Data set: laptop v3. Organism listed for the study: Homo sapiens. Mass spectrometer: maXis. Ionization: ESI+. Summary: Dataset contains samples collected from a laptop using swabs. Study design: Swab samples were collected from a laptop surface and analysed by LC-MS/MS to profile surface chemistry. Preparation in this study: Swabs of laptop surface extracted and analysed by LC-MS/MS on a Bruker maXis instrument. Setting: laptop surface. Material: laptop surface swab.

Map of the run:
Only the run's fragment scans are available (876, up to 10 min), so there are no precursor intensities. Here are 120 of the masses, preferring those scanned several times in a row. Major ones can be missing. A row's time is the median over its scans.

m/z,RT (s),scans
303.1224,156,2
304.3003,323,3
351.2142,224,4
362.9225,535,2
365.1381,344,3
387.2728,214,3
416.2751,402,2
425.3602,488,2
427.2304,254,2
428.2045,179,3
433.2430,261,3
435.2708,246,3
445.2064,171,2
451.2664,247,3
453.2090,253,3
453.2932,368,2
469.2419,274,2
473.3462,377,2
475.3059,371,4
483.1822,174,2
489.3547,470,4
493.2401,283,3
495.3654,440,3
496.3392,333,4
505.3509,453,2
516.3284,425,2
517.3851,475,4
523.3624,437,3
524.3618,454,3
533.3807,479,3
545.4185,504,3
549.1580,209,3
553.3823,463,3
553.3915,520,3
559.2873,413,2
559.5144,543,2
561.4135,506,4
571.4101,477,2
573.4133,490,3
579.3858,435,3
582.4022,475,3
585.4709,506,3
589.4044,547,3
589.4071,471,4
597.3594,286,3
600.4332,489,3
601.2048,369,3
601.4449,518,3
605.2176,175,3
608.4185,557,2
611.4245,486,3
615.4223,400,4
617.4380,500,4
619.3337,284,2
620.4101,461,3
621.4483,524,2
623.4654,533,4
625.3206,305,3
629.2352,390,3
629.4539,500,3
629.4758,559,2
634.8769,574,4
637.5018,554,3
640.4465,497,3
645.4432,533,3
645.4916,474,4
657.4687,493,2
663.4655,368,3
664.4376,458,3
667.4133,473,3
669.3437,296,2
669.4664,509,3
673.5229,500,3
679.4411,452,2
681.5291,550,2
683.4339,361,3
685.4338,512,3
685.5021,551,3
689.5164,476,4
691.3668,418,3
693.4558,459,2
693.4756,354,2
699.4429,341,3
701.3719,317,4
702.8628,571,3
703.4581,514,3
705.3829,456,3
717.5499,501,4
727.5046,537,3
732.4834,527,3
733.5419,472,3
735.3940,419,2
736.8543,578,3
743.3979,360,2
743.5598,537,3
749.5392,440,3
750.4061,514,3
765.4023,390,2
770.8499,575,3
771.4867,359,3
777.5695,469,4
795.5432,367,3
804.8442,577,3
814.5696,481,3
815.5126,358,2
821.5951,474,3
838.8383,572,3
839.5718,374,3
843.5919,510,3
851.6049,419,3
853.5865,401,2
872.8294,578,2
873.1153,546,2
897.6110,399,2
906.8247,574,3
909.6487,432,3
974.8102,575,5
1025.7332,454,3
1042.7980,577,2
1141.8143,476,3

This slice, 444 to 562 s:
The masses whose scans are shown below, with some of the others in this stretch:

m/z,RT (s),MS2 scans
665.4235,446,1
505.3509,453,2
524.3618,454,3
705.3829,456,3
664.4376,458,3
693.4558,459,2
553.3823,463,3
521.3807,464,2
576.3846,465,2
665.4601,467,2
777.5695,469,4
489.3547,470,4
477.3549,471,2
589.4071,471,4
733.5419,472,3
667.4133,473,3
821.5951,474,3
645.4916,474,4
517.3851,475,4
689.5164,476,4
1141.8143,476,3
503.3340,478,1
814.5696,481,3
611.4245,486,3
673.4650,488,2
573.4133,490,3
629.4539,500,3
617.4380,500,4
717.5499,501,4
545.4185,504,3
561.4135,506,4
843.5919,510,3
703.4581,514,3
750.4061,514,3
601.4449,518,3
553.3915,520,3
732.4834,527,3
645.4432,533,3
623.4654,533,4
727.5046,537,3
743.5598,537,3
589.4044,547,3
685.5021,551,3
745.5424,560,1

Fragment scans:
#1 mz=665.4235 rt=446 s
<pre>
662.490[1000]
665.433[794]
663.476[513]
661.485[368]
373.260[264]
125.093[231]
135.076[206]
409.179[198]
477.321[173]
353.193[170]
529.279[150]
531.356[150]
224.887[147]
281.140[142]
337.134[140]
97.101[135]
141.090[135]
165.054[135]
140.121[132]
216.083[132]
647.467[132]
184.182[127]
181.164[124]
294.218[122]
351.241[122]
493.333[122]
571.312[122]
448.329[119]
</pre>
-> By mass alone: 97.101 C7H13+.

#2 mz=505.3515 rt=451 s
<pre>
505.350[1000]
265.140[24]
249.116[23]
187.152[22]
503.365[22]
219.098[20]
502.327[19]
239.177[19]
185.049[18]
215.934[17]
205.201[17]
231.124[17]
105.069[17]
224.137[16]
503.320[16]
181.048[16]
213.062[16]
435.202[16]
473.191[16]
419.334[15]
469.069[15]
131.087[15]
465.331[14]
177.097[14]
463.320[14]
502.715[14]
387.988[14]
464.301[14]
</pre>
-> Ion formula probably C30H49O6+. A better scan would help confirm this.

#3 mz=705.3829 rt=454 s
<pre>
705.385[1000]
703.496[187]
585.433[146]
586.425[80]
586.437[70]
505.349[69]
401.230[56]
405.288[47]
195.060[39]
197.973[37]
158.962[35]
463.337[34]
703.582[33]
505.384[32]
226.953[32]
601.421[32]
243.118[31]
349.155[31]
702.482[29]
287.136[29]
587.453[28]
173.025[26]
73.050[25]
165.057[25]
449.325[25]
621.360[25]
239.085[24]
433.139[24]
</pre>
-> Ion formula probably C36H58NaO12+. A better scan would help confirm this.

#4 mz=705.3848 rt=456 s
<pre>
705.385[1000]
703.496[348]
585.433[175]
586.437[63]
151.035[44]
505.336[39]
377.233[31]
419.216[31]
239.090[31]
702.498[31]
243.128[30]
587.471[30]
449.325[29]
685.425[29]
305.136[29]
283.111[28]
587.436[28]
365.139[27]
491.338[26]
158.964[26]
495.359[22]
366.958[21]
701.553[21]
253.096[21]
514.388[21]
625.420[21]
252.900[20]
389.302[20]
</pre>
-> Ion formula probably C36H58NaO12+. A better scan would help confirm this.

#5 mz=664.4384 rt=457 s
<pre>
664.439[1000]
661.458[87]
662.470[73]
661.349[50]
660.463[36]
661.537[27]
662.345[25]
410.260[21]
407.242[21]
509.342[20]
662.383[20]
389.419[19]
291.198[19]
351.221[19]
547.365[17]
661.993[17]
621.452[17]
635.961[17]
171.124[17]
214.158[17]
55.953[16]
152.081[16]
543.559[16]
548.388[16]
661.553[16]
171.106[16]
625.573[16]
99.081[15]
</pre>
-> By mass alone: 152.081 C7H10N3O+, 99.081 C6H11O+.

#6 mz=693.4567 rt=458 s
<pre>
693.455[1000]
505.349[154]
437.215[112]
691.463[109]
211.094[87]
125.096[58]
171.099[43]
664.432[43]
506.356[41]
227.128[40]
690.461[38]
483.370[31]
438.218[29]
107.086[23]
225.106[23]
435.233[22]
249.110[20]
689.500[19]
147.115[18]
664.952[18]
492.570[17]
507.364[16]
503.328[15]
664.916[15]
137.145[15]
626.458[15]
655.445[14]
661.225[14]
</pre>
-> Ion formula probably C37H66NaO10+.
Peak formulas, by exact mass: m/z 107.086 C8H11+ | m/z 125.096 C8H13O+ | m/z 171.099 C7H16NaO3+ | m/z 211.094 C9H16NaO4+ | m/z 227.128 C12H19O4+ | m/z 249.110 C12H18NaO4+ | m/z 435.233 C22H36NaO7+ | m/z 437.215 C21H34NaO8+ | m/z 483.370 C28H51O6+ | m/z 507.364 C28H52NaO6+ loss of C9H14O4 | m/z 655.445 C36H63O10+ loss of CH3Na | m/z 693.455 C37H66NaO10+ (precursor)

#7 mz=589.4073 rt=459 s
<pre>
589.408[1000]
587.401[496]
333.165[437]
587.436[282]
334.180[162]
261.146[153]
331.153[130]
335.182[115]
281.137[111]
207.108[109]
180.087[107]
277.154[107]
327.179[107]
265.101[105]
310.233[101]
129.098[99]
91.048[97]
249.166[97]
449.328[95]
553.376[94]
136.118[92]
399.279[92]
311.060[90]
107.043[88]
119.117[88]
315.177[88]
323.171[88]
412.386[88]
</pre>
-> By mass alone: 119.117 C5H15N2O+.

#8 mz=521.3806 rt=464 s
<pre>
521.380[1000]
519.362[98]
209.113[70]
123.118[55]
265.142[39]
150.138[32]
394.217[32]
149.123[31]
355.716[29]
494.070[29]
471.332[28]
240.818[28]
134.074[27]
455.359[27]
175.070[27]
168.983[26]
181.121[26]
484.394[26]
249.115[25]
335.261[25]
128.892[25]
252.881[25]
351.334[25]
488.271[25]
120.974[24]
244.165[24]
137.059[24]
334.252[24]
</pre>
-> Ion formula probably C29H54NaO6+.

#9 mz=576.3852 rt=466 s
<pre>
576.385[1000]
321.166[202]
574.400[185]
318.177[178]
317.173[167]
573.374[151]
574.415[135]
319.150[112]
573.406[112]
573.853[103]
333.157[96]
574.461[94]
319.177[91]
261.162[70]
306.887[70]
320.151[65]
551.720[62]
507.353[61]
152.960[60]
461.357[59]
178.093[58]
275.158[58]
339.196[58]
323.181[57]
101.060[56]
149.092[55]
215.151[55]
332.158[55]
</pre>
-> By mass alone: 149.092 C5H13N2O3+.

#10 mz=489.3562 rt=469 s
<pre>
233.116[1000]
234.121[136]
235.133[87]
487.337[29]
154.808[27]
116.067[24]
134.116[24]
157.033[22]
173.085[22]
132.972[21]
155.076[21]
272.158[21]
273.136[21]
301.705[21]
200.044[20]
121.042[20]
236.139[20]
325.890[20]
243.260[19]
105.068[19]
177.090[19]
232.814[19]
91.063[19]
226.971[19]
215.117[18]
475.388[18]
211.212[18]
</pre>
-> C28H50NaO5+; most likely C28H50O5 as [M+Na]+. No structure assigned.
Peak formulas, by exact mass: m/z 235.133 C14H19O3+

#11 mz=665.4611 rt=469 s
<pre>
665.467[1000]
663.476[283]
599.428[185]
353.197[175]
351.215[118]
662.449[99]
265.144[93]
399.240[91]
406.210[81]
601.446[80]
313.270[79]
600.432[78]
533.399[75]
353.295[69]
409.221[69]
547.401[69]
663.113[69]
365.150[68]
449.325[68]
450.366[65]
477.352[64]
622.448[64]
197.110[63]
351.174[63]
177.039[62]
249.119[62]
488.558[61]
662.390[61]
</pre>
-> Mass differences fit CH2O2 + H2O to 601.446.

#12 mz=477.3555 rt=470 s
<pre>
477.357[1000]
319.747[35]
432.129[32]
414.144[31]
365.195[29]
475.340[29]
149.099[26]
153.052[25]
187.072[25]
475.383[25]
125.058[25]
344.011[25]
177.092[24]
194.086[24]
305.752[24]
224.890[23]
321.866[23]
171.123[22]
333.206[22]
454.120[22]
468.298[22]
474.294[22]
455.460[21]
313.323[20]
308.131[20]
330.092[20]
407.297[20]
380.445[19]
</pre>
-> Ion formula probably C29H49O5+. A better scan would help confirm this.

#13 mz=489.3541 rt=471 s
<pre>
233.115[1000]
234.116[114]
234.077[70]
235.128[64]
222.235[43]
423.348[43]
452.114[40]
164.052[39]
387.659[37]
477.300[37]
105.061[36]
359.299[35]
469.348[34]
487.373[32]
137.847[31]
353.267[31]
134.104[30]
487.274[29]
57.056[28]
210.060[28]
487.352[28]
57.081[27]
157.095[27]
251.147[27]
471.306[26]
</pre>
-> Ion formula probably C30H49O5+. A better scan would help confirm this. Much of the strong signal is not assigned to this ion.

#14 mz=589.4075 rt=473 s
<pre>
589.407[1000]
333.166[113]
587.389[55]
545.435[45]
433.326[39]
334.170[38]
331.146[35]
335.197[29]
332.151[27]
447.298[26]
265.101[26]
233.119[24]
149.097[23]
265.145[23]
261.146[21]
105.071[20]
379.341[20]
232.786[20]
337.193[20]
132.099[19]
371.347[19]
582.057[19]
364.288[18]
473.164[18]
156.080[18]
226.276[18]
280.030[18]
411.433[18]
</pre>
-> Ion formula probably C35H57O7+. A better scan would help confirm this.

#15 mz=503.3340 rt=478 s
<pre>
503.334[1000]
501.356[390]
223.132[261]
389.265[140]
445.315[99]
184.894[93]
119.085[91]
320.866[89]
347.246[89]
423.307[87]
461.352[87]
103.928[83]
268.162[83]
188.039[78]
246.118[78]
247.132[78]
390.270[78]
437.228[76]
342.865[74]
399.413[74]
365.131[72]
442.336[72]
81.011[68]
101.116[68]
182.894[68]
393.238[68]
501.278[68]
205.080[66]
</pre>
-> Ion formula probably C28H48NaO6+.

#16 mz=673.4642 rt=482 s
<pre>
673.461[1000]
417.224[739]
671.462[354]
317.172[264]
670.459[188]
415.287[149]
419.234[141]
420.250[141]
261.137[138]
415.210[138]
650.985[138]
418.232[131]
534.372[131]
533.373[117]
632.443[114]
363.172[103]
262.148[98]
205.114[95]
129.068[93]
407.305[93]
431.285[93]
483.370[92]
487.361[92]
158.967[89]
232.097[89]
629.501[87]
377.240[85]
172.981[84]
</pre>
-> Ion formula probably C38H66NaO8+.

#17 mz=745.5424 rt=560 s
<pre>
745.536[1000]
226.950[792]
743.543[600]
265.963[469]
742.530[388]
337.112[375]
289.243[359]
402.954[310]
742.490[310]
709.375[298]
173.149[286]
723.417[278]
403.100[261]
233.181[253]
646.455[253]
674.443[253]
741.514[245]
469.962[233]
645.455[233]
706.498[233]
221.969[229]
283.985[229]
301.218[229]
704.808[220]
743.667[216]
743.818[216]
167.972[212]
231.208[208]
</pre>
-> Unknown.

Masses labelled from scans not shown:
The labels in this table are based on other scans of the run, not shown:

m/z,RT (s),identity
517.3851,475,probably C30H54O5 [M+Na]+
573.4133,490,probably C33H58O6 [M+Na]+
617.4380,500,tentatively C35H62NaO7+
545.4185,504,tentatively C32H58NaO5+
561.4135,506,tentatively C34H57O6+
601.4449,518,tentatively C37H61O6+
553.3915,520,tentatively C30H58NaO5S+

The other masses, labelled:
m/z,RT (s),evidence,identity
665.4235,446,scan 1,unknown
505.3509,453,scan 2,tentatively C30H49O6+
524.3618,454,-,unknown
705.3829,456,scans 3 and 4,tentatively C36H58NaO12+
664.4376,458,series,"likely a PEG-type polymer or detergent, in a series 44.026 Da apart in neutral mass"
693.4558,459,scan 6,tentatively C37H66NaO10+
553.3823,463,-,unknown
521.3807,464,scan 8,tentatively C29H54NaO6+
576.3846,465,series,"likely a PEG-type polymer or detergent, in a series 44.026 Da apart in neutral mass"
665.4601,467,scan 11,unknown
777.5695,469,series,"likely a PEG-type polymer or detergent, in a series 44.026 Da apart in neutral mass"
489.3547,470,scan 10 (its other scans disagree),probably C28H50O5 [M+Na]+
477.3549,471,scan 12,tentatively C29H49O5+
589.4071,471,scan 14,tentatively C35H57O7+
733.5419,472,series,"likely a PEG-type polymer or detergent, in a series 44.026 Da apart in neutral mass"
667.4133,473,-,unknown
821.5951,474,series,"likely a PEG-type polymer or detergent, in a series 44.026 Da apart in neutral mass"
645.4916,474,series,"likely a PEG-type polymer or detergent, in a series 44.026 Da apart in neutral mass"
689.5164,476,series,"likely a PEG-type polymer or detergent, in a series 44.026 Da apart in neutral mass"
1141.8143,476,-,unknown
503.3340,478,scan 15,tentatively C28H48NaO6+
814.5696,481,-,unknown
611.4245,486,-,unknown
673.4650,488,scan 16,tentatively C38H66NaO8+
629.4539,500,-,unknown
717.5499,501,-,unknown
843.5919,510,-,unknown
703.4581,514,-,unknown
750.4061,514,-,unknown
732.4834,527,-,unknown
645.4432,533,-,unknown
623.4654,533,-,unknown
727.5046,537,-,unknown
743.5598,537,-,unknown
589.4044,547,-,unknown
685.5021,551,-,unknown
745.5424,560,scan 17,unknown